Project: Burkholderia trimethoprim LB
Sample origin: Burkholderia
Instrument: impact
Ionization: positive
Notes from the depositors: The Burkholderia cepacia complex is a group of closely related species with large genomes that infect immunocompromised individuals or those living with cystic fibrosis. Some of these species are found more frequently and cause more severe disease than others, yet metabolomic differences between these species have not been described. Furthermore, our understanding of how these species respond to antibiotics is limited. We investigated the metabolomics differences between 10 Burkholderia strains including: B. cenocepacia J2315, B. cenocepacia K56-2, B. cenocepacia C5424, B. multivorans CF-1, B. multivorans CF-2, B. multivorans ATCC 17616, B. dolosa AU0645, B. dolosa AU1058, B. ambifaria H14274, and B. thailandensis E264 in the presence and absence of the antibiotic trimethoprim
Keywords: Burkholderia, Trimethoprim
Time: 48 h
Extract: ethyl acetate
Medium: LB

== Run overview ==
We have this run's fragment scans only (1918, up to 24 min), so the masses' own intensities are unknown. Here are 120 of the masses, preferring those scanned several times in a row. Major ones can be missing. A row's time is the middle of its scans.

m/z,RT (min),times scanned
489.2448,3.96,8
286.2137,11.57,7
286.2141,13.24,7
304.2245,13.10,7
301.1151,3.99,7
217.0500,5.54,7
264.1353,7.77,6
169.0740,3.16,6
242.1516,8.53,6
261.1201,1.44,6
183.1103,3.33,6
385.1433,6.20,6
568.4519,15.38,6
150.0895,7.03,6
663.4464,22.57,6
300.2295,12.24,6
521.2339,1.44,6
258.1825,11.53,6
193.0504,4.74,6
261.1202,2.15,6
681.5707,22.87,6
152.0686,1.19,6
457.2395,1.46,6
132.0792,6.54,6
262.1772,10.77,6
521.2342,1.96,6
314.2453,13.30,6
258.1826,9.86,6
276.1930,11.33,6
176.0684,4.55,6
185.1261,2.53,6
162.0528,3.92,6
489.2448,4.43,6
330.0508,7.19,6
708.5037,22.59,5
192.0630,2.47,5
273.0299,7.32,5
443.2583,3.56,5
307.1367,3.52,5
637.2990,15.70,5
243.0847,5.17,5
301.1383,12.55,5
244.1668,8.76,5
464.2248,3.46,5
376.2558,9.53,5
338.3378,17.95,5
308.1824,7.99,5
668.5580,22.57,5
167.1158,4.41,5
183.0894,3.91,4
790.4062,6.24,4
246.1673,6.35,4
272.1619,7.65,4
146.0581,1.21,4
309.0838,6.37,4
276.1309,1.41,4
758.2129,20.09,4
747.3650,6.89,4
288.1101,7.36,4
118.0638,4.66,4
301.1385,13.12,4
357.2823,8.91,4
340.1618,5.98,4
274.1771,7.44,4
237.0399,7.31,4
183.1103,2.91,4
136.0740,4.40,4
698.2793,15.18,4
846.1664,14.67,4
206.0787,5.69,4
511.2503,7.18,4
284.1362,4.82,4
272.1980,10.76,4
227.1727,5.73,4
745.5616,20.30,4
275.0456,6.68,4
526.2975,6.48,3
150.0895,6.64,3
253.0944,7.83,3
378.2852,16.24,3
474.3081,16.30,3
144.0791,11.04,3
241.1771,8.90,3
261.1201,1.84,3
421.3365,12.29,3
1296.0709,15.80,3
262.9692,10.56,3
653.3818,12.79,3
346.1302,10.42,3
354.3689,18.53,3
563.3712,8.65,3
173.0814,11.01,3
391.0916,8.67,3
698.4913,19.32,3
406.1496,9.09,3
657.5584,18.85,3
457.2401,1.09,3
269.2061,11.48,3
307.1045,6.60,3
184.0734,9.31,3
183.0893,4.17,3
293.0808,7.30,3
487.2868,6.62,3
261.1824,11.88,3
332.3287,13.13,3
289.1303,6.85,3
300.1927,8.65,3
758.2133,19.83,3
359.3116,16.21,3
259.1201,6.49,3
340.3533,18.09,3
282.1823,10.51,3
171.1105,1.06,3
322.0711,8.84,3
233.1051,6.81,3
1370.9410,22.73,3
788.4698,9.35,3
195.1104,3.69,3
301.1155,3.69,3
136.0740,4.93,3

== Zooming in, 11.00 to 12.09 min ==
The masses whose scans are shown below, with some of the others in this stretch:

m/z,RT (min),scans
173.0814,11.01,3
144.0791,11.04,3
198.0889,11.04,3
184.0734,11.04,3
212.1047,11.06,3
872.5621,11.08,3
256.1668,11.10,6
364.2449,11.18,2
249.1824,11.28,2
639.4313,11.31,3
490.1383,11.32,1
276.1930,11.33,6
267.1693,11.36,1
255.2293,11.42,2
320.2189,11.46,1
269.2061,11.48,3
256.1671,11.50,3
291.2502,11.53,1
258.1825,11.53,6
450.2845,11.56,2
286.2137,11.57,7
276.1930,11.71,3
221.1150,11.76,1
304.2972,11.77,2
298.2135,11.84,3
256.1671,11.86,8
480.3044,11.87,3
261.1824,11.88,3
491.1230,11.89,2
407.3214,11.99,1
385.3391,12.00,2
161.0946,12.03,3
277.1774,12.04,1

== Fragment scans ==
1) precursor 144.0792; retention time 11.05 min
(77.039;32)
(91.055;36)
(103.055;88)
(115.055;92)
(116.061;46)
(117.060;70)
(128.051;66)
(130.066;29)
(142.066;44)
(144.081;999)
Ion formula C10H10N+; adduct and structure open. May be an in-source fragment.

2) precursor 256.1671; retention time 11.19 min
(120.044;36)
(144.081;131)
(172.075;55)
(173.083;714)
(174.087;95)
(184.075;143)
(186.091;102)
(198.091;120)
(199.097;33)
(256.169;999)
Ion formula C17H22NO+; adduct and structure open. Confidence 1.00. Likely class: Quinolines and derivatives.
Peaks: 120.044 = C7H6NO+ | 144.081 = C10H10N+ | 172.075 = C11H10NO+ (loss of C6H12) | 173.083 = C11H11NO+• | 184.075 = C12H10NO+ (loss of C5H12) | 186.091 = C12H12NO+ (loss of C5H10) | 198.091 = C13H12NO+ (loss of C4H10) | 256.169 = C17H22NO+ precursor

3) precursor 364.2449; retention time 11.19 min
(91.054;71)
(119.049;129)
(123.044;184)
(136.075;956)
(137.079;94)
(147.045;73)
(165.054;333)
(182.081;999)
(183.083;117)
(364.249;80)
C21H33NO4, seen as [M+H]+. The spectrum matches N-Dodecanoyl-L-Tyrosine, CCCCCCCCCCCC(=O)NC(Cc1ccc(O)cc1)C(=O)O (MSI level 2). Chain, branch and double-bond positions are not determined. Belongs to Organic acids and derivatives / Carboxylic acids and derivatives.
Peaks: 91.054 = C7H7+ | 119.049 = C8H7O+ | 123.044 = C7H7O2+ | 136.075 = C8H10NO+ | 165.054 = C9H9O3+ | 182.081 = C9H12NO3+ | 364.249 = C21H34NO4+ precursor

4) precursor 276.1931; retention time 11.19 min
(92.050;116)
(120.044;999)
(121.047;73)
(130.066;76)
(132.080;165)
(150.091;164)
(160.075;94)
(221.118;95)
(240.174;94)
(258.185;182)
Ion formula C17H26NO2+; adduct and structure open. Confidence 0.99.
Peaks: 92.050 = C6H6N+ | 120.044 = C7H6NO+ | 130.066 = C9H8N+ | 132.080 = C9H10N+ | 150.091 = C9H12NO+ | 160.075 = C10H10NO+ | 240.174 = C17H22N+ (loss of 2 H2O) | 258.185 = C17H24NO+ (loss of H2O)

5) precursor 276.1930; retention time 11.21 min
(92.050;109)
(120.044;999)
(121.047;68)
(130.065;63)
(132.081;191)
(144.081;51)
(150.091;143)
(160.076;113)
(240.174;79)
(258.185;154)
Likely formula C17H25NO2 ([M+H]+, ion C17H26NO2+). Confidence 0.97.
Peaks: 92.050 = C6H6N+ | 120.044 = C7H6NO+ | 130.065 = C9H8N+ | 132.081 = C9H10N+ | 144.081 = C10H10N+ | 150.091 = C9H12NO+ | 160.076 = C10H10NO+ | 240.174 = C17H22N+ (loss of 2 H2O) | 258.185 = C17H24NO+ (loss of H2O)

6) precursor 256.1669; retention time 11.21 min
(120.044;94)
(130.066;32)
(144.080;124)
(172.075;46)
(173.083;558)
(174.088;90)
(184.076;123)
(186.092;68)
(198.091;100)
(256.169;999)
Ion formula C17H22NO+; adduct and structure open. Confidence 1.00. Likely class: Quinolines and derivatives.
Peaks: 120.044 = C7H6NO+ | 130.066 = C9H8N+ | 144.080 = C10H10N+ | 172.075 = C11H10NO+ (loss of C6H12) | 173.083 = C11H11NO+• | 184.076 = C12H10NO+ (loss of C5H12) | 186.092 = C12H12NO+ (loss of C5H10) | 198.091 = C13H12NO+ (loss of C4H10) | 256.169 = C17H22NO+ precursor

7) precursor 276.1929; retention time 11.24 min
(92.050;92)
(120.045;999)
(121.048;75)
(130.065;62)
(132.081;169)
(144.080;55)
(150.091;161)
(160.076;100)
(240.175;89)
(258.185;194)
Likely formula C17H25NO2 ([M+H]+, ion C17H26NO2+). Confidence 0.97.
Peaks: 92.050 = C6H6N+ | 120.045 = C7H6NO+ | 130.065 = C9H8N+ | 132.081 = C9H10N+ | 144.080 = C10H10N+ | 150.091 = C9H12NO+ | 160.076 = C10H10NO+ | 240.175 = C17H22N+ (loss of 2 H2O) | 258.185 = C17H24NO+ (loss of H2O)

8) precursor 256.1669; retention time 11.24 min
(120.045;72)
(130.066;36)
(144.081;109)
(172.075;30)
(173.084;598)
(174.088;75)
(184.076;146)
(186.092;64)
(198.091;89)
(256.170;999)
Ion formula C17H22NO+; adduct and structure open. Confidence 1.00. Likely class: Quinolines and derivatives.
Peaks: 120.045 = C7H6NO+ | 130.066 = C9H8N+ | 144.081 = C10H10N+ | 172.075 = C11H10NO+ (loss of C6H12) | 173.084 = C11H11NO+• | 184.076 = C12H10NO+ (loss of C5H12) | 186.092 = C12H12NO+ (loss of C5H10) | 198.091 = C13H12NO+ (loss of C4H10) | 256.170 = C17H22NO+ precursor

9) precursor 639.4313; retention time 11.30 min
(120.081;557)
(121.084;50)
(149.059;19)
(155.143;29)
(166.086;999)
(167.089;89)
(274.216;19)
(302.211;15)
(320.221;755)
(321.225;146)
Ion formula C38H59N2O6+; adduct and structure open. Confidence 0.97. Likely class: Carboxylic acids and derivatives.
Peaks: 120.081 = C8H10N+ | 166.086 = C9H12NO2+ | 320.221 = C19H30NO3+

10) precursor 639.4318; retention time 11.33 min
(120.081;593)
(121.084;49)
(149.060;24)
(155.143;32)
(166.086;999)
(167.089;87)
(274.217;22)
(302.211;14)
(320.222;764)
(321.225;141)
Ion formula C38H59N2O6+; adduct and structure open. Confidence 0.97. Likely class: Carboxylic acids and derivatives.
Peaks: 120.081 = C8H10N+ | 166.086 = C9H12NO2+ | 320.222 = C19H30NO3+

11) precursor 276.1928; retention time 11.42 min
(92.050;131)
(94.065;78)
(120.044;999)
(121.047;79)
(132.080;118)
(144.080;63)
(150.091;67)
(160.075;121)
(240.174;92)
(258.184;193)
Ion formula C17H26NO2+; adduct and structure open. Confidence 0.99.
Peaks: 92.050 = C6H6N+ | 94.065 = C6H8N+ | 120.044 = C7H6NO+ | 132.080 = C9H10N+ | 144.080 = C10H10N+ | 150.091 = C9H12NO+ | 160.075 = C10H10NO+ | 240.174 = C17H22N+ (loss of 2 H2O) | 258.184 = C17H24NO+ (loss of H2O)

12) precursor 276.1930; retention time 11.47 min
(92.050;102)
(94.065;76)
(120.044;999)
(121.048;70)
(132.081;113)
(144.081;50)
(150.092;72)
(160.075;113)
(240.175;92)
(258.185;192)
Ion formula C17H26NO2+; adduct and structure open. Confidence 0.99.
Peaks: 92.050 = C6H6N+ | 94.065 = C6H8N+ | 120.044 = C7H6NO+ | 132.081 = C9H10N+ | 144.081 = C10H10N+ | 150.092 = C9H12NO+ | 160.075 = C10H10NO+ | 240.175 = C17H22N+ (loss of 2 H2O) | 258.185 = C17H24NO+ (loss of H2O)

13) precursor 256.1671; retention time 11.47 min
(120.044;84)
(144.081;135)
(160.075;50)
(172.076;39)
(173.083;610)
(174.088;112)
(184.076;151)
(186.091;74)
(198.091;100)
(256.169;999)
Ion formula C17H22NO+; adduct and structure open. Confidence 1.00. Likely class: Quinolines and derivatives.
Peaks: 120.044 = C7H6NO+ | 144.081 = C10H10N+ | 160.075 = C10H10NO+ (loss of C7H12) | 172.076 = C11H10NO+ (loss of C6H12) | 173.083 = C11H11NO+• | 184.076 = C12H10NO+ (loss of C5H12) | 186.091 = C12H12NO+ (loss of C5H10) | 198.091 = C13H12NO+ (loss of C4H10) | 256.169 = C17H22NO+ precursor

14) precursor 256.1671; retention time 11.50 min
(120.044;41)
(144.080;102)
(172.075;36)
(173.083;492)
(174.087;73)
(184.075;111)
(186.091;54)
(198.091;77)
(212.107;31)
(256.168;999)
Ion formula C17H22NO+; adduct and structure open. Confidence 1.00. Likely class: Quinolines and derivatives.
Peaks: 120.044 = C7H6NO+ | 144.080 = C10H10N+ | 172.075 = C11H10NO+ (loss of C6H12) | 173.083 = C11H11NO+• | 184.075 = C12H10NO+ (loss of C5H12) | 186.091 = C12H12NO+ (loss of C5H10) | 198.091 = C13H12NO+ (loss of C4H10) | 212.107 = C14H14NO+ (loss of C3H8) | 256.168 = C17H22NO+ precursor

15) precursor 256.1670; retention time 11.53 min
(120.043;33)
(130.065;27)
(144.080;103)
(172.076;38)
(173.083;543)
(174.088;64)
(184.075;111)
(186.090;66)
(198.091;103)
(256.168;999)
Ion formula C17H22NO+; adduct and structure open. Confidence 1.00. Likely class: Quinolines and derivatives.
Peaks: 130.065 = C9H8N+ | 144.080 = C10H10N+ | 172.076 = C11H10NO+ (loss of C6H12) | 173.083 = C11H11NO+• | 184.075 = C12H10NO+ (loss of C5H12) | 186.090 = C12H12NO+ (loss of C5H10) | 198.091 = C13H12NO+ (loss of C4H10) | 256.168 = C17H22NO+ precursor

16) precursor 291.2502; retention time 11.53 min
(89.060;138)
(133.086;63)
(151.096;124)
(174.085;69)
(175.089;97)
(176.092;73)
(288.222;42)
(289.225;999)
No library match. Formula: undetermined. Small ions: 89.060 C4H9O2+.

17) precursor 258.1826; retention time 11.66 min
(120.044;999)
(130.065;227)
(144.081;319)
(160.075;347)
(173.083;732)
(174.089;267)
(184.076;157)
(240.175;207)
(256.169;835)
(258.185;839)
Ion formula C17H24NO+; adduct and structure open. Confidence 0.91.
Candidates for C17H23NO [M+H]+, with the chance of each: 0.14 2-heptyl-3-methyl-3H-quinolin-4-one, CCCCCCCC1=Nc2ccccc2C(=O)C1C | 0.86 other
Peaks: 120.044 = C7H6NO+ | 130.065 = C9H8N+ | 144.081 = C10H10N+ | 160.075 = C10H10NO+ (loss of C7H14) | 173.083 = C11H11NO+• | 240.175 = C17H22N+ (loss of H2O) | 258.185 = C17H24NO+ precursor

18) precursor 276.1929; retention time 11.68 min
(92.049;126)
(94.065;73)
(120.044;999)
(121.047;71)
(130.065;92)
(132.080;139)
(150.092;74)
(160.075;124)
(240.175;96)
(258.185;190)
Likely formula C17H25NO2 ([M+H]+, ion C17H26NO2+). Confidence 0.96.
Peaks: 92.049 = C6H6N+ | 94.065 = C6H8N+ | 120.044 = C7H6NO+ | 130.065 = C9H8N+ | 132.080 = C9H10N+ | 150.092 = C9H12NO+ | 160.075 = C10H10NO+ | 240.175 = C17H22N+ (loss of 2 H2O) | 258.185 = C17H24NO+ (loss of H2O)

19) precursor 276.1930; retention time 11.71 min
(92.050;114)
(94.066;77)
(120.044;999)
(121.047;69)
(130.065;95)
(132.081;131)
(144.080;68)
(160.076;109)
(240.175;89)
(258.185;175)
Likely formula C17H25NO2 ([M+H]+, ion C17H26NO2+). Confidence 0.96.
Peaks: 92.050 = C6H6N+ | 94.066 = C6H8N+ | 120.044 = C7H6NO+ | 130.065 = C9H8N+ | 132.081 = C9H10N+ | 144.080 = C10H10N+ | 160.076 = C10H10NO+ | 240.175 = C17H22N+ (loss of 2 H2O) | 258.185 = C17H24NO+ (loss of H2O)

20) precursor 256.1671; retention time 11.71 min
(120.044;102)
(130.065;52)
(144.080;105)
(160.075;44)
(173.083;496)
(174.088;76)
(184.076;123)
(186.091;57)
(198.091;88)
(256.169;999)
Ion formula C17H22NO+; adduct and structure open. Confidence 1.00. Likely class: Quinolines and derivatives.
Peaks: 120.044 = C7H6NO+ | 130.065 = C9H8N+ | 144.080 = C10H10N+ | 160.075 = C10H10NO+ (loss of C7H12) | 173.083 = C11H11NO+• | 184.076 = C12H10NO+ (loss of C5H12) | 186.091 = C12H12NO+ (loss of C5H10) | 198.091 = C13H12NO+ (loss of C4H10) | 256.169 = C17H22NO+ precursor

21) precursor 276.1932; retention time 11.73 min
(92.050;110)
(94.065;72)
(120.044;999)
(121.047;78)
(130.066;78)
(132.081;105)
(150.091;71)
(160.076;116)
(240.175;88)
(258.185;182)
Likely formula C17H25NO2 ([M+H]+, ion C17H26NO2+). Confidence 0.96.
Peaks: 92.050 = C6H6N+ | 94.065 = C6H8N+ | 120.044 = C7H6NO+ | 130.066 = C9H8N+ | 132.081 = C9H10N+ | 150.091 = C9H12NO+ | 160.076 = C10H10NO+ | 240.175 = C17H22N+ (loss of 2 H2O) | 258.185 = C17H24NO+ (loss of H2O)

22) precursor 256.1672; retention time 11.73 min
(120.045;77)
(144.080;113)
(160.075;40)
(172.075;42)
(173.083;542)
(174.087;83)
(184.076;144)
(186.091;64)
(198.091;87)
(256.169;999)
Ion formula C17H22NO+; adduct and structure open. Confidence 1.00. Likely class: Quinolines and derivatives.
Peaks: 120.045 = C7H6NO+ | 144.080 = C10H10N+ | 160.075 = C10H10NO+ (loss of C7H12) | 172.075 = C11H10NO+ (loss of C6H12) | 173.083 = C11H11NO+• | 184.076 = C12H10NO+ (loss of C5H12) | 186.091 = C12H12NO+ (loss of C5H10) | 198.091 = C13H12NO+ (loss of C4H10) | 256.169 = C17H22NO+ precursor

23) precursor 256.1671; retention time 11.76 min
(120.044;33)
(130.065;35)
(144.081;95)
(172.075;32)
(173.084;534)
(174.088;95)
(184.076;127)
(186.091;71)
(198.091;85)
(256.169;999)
Ion formula C17H22NO+; adduct and structure open. Confidence 1.00. Likely class: Quinolines and derivatives.
Peaks: 120.044 = C7H6NO+ | 130.065 = C9H8N+ | 144.081 = C10H10N+ | 172.075 = C11H10NO+ (loss of C6H12) | 173.084 = C11H11NO+• | 184.076 = C12H10NO+ (loss of C5H12) | 186.091 = C12H12NO+ (loss of C5H10) | 198.091 = C13H12NO+ (loss of C4H10) | 256.169 = C17H22NO+ precursor

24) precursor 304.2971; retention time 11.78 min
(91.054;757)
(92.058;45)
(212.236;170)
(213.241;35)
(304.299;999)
[M]+ of C21H38N: Benzododecinium, CCCCCCCCCCCC[N+](C)(C)Cc1ccccc1, or an isomer much like it. Confidence 0.96. Likely class: Benzene and substituted derivatives.
Peaks: 91.054 = C7H7+ | 212.236 = C14H30N+ (loss of C7H8) | 304.299 = C21H38N+ precursor

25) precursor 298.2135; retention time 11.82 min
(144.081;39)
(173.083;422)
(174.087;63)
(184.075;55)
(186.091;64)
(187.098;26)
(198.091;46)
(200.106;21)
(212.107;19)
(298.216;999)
Likely formula C20H27NO ([M+H]+, ion C20H28NO+). Confidence 0.97. Likely class: Quinolines and derivatives.
Candidates for C20H27NO [M+H]+, with the chance of each: 0.08 2-dec-2-enyl-3-methyl-1H-quinolin-4-one, CCCCCCCC=CCc1[nH]c2ccccc2c(=O)c1C (in silico) | 0.07 3-ethyl-2-non-2-enyl-1H-quinolin-4-one, CCCCCCC=CCc1[nH]c2ccccc2c(=O)c1CC | 0.04 1,3-dimethyl-2-[(E)-non-2-enyl]quinolin-4-one, CCCCCCC=CCc1c(C)c(=O)c2ccccc2n1C | 0.81 other
Peaks: 144.081 = C10H10N+ | 173.083 = C11H11NO+• | 184.075 = C12H10NO+ | 186.091 = C12H12NO+ | 198.091 = C13H12NO+ | 200.106 = C13H14NO+ (loss of C7H14) | 212.107 = C14H14NO+ (loss of C6H14) | 298.216 = C20H28NO+ precursor

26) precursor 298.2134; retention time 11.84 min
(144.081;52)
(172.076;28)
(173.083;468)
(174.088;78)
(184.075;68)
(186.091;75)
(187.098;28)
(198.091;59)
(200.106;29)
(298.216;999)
Likely formula C20H27NO ([M+H]+, ion C20H28NO+). Confidence 0.97. Likely class: Quinolines and derivatives.
Candidates for C20H27NO [M+H]+, with the chance of each: 0.08 2-dec-2-enyl-3-methyl-1H-quinolin-4-one, CCCCCCCC=CCc1[nH]c2ccccc2c(=O)c1C (in silico) | 0.07 3-ethyl-2-non-2-enyl-1H-quinolin-4-one, CCCCCCC=CCc1[nH]c2ccccc2c(=O)c1CC | 0.04 1,3-dimethyl-2-[(E)-non-2-enyl]quinolin-4-one, CCCCCCC=CCc1c(C)c(=O)c2ccccc2n1C | 0.81 other
Peaks: 144.081 = C10H10N+ | 172.076 = C11H10NO+ | 173.083 = C11H11NO+• | 184.075 = C12H10NO+ | 186.091 = C12H12NO+ | 198.091 = C13H12NO+ | 200.106 = C13H14NO+ (loss of C7H14) | 298.216 = C20H28NO+ precursor

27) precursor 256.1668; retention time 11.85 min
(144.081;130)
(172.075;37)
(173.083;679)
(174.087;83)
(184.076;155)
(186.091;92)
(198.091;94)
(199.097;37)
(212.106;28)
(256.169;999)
Ion formula C17H22NO+; adduct and structure open. Confidence 1.00. Likely class: Quinolines and derivatives.
Peaks: 144.081 = C10H10N+ | 172.075 = C11H10NO+ (loss of C6H12) | 173.083 = C11H11NO+• | 184.076 = C12H10NO+ (loss of C5H12) | 186.091 = C12H12NO+ (loss of C5H10) | 198.091 = C13H12NO+ (loss of C4H10) | 212.106 = C14H14NO+ (loss of C3H8) | 256.169 = C17H22NO+ precursor

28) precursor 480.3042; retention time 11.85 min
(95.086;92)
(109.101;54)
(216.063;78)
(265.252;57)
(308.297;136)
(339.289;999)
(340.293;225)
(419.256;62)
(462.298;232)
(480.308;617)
[M+H]+ of LPE 18:1, C23H46NO7P (rule-based lipid annotation).
Peaks: 95.086 = C7H11+ | 109.101 = C8H13+ | 216.063 = C5H15NO6P+ | 265.252 = C18H33O+ | 339.289 = C21H39O3+ | 419.256 = C21H40O6P+ (loss of C2H7NO) | 462.298 = C23H45NO6P+ (loss of H2O) | 480.308 = C23H47NO7P+ precursor

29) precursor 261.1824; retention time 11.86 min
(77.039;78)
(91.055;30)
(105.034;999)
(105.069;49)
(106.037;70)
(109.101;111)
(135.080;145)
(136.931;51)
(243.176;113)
Ion formula C17H25O2+; adduct and structure open. Confidence 0.99. Likely class: Organooxygen compounds.
Peaks: 77.039 = C6H5+ | 105.034 = C7H5O+ | 105.069 = C8H9+ | 109.101 = C8H13+ | 135.080 = C9H11O+

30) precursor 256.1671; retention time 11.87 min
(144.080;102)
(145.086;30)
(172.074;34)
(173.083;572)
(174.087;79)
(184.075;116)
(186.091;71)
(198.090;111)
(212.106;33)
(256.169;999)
Ion formula C17H22NO+; adduct and structure open. Confidence 1.00. Likely class: Quinolines and derivatives.
Peaks: 144.080 = C10H10N+ | 172.074 = C11H10NO+ (loss of C6H12) | 173.083 = C11H11NO+• | 184.075 = C12H10NO+ (loss of C5H12) | 186.091 = C12H12NO+ (loss of C5H10) | 198.090 = C13H12NO+ (loss of C4H10) | 212.106 = C14H14NO+ (loss of C3H8) | 256.169 = C17H22NO+ precursor

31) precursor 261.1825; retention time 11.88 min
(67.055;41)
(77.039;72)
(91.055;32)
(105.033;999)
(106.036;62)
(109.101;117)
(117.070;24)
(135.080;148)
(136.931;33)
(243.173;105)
Ion formula C17H25O2+; adduct and structure open. Confidence 0.99. Likely class: Organooxygen compounds.
Peaks: 67.055 = C5H7+ | 77.039 = C6H5+ | 105.033 = C7H5O+ | 109.101 = C8H13+ | 135.080 = C9H11O+ | 243.173 = C17H23O+ (loss of H2O)

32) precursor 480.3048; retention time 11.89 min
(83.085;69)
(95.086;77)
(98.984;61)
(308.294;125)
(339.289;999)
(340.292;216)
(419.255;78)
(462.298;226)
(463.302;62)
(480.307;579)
lysophosphatidylethanolamine; LPE 18:1; C23H46NO7P; [M+H]+.
Peaks: 83.085 = C6H11+ | 95.086 = C7H11+ | 98.984 = H4O4P+ | 308.294 = C20H38NO+ | 339.289 = C21H39O3+ | 419.255 = C21H40O6P+ (loss of C2H7NO) | 462.298 = C23H45NO6P+ (loss of H2O) | 480.307 = C23H47NO7P+ precursor

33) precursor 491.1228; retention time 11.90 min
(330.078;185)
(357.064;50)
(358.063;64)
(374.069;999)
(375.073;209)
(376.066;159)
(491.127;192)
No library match. Tentative formulas, best first: C26H23N2O6S+ 0.42.

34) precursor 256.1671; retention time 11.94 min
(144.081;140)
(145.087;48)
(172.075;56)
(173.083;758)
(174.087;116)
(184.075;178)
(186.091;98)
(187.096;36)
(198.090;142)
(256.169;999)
Ion formula C17H22NO+; adduct and structure open. Confidence 1.00. Likely class: Quinolines and derivatives.
Peaks: 144.081 = C10H10N+ | 172.075 = C11H10NO+ (loss of C6H12) | 173.083 = C11H11NO+• | 184.075 = C12H10NO+ (loss of C5H12) | 186.091 = C12H12NO+ (loss of C5H10) | 198.090 = C13H12NO+ (loss of C4H10) | 256.169 = C17H22NO+ precursor

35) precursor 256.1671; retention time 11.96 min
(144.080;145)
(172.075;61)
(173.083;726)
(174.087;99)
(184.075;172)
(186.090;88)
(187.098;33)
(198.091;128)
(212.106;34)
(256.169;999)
Ion formula C17H22NO+; adduct and structure open. Confidence 1.00. Likely class: Quinolines and derivatives.
Peaks: 144.080 = C10H10N+ | 172.075 = C11H10NO+ (loss of C6H12) | 173.083 = C11H11NO+• | 184.075 = C12H10NO+ (loss of C5H12) | 186.090 = C12H12NO+ (loss of C5H10) | 198.091 = C13H12NO+ (loss of C4H10) | 256.169 = C17H22NO+ precursor

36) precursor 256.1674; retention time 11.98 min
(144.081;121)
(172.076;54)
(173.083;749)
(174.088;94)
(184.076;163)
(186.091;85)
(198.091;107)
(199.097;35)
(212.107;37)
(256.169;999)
Ion formula C17H22NO+; adduct and structure open. Confidence 1.00. Likely class: Quinolines and derivatives.
Peaks: 144.081 = C10H10N+ | 172.076 = C11H10NO+ (loss of C6H12) | 173.083 = C11H11NO+• | 184.076 = C12H10NO+ (loss of C5H12) | 186.091 = C12H12NO+ (loss of C5H10) | 198.091 = C13H12NO+ (loss of C4H10) | 212.107 = C14H14NO+ (loss of C3H8) | 256.169 = C17H22NO+ precursor

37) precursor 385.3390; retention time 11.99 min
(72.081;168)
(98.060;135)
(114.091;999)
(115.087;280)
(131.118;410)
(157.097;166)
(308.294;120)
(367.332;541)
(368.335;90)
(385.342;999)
Likely formula C22H44N2O3 ([M+H]+, ion C22H45N2O3+). Confidence 0.96.
Candidates for C22H44N2O3 [M+H]+, with the chance of each: 0.06 CCCCCCCCCCCCCC(O)CC(=O)NCCCCNC(C)=O (in silico) | 0.04 CCCCCCCCCCCCCCC(O)C(=O)NCCCCNC(C)=O (in silico) | 0.90 other
Peaks: 72.081 = C4H10N+ | 98.060 = C5H8NO+ | 114.091 = C6H12NO+ | 115.087 = C5H11N2O+ | 131.118 = C6H15N2O+ | 157.097 = C7H13N2O2+ | 308.294 = C20H38NO+ (loss of C2H7NO2) | 367.332 = C22H43N2O2+ (loss of H2O) | 385.342 = C22H45N2O3+ precursor

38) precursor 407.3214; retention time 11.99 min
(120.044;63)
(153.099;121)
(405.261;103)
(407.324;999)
Elutes with scan 37, and the two masses fit one molecule, C22H44N2O3, as [M+H]+ there and [M+Na]+ here. The ion is then C22H44N2NaO3+.
Peaks: 120.044 = C7H6NO+ | 153.099 = C6H14N2NaO+ | 407.324 = C22H44N2NaO3+ precursor

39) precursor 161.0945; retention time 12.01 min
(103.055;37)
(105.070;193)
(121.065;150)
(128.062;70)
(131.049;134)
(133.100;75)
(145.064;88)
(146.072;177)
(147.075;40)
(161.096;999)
Ion formula C11H13O+; adduct and structure open. Confidence 1.00.
Peaks: 103.055 = C8H7+ (loss of C3H6O) | 105.070 = C8H9+ (loss of C3H4O) | 121.065 = C8H9O+ (loss of C3H4) | 128.062 = C10H8+• | 131.049 = C9H7O+ (loss of C2H6) | 145.064 = C10H9O+ (loss of CH4) | 146.072 = C10H10O+• | 161.096 = C11H13O+ precursor

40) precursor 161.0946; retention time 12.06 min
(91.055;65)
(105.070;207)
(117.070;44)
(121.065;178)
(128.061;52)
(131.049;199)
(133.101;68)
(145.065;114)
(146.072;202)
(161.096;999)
Ion formula C11H13O+; adduct and structure open. Confidence 1.00.
Peaks: 91.055 = C7H7+ (loss of C4H6O) | 105.070 = C8H9+ (loss of C3H4O) | 117.070 = C9H9+ (loss of C2H4O) | 121.065 = C8H9O+ (loss of C3H4) | 128.061 = C10H8+• | 131.049 = C9H7O+ (loss of C2H6) | 133.101 = C10H13+ (loss of CO) | 145.065 = C10H9O+ (loss of CH4) | 146.072 = C10H10O+• | 161.096 = C11H13O+ precursor

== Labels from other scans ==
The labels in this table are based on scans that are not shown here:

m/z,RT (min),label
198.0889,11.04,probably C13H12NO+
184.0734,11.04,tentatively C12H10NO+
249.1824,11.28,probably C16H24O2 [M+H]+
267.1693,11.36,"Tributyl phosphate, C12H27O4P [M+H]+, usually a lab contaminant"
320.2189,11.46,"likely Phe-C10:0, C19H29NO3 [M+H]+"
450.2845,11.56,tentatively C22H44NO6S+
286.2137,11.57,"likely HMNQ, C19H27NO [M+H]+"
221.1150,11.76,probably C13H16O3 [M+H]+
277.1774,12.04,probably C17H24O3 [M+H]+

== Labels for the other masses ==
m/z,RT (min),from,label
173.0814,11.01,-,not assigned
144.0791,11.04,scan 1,probably C10H10N+
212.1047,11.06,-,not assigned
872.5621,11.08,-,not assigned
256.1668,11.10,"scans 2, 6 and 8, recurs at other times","C17H22NO+ (perhaps background, or a peak's tail)"
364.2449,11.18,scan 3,"putatively N-Dodecanoyl-L-Tyrosine or an isomer, C21H33NO4 [M+H]+"
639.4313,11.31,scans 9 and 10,C38H59N2O6+
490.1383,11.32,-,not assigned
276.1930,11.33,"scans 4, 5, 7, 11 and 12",probably C17H25NO2 [M+H]+
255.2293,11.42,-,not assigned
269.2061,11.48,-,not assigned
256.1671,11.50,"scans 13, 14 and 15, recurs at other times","C17H22NO+ (perhaps background, or a peak's tail)"
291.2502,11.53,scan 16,not assigned
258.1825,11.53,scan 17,C17H24NO+
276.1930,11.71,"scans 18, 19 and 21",probably C17H25NO2 [M+H]+
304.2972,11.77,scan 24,"Benzododecinium or an isomer, C21H38N [M]+, usually a lab contaminant"
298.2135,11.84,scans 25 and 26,probably C20H27NO [M+H]+
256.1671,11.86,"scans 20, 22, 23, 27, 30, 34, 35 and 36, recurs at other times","C17H22NO+ (perhaps background, or a peak's tail)"
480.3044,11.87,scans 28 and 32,"LPE 18:1, C23H46NO7P [M+H]+"
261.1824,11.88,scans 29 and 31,C17H25O2+
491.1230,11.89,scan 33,not assigned
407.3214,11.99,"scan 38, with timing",probably [M+Na]+ of the molecule that gives 385.3391 (C22H44N2O3)
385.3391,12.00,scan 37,probably C22H44N2O3 [M+H]+
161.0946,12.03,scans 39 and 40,C11H13O+

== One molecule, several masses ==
- At 12.00 min, 2 masses probably come from one molecule, C22H44N2O3: 385.3391 [M+H]+ and 407.3214 [M+Na]+.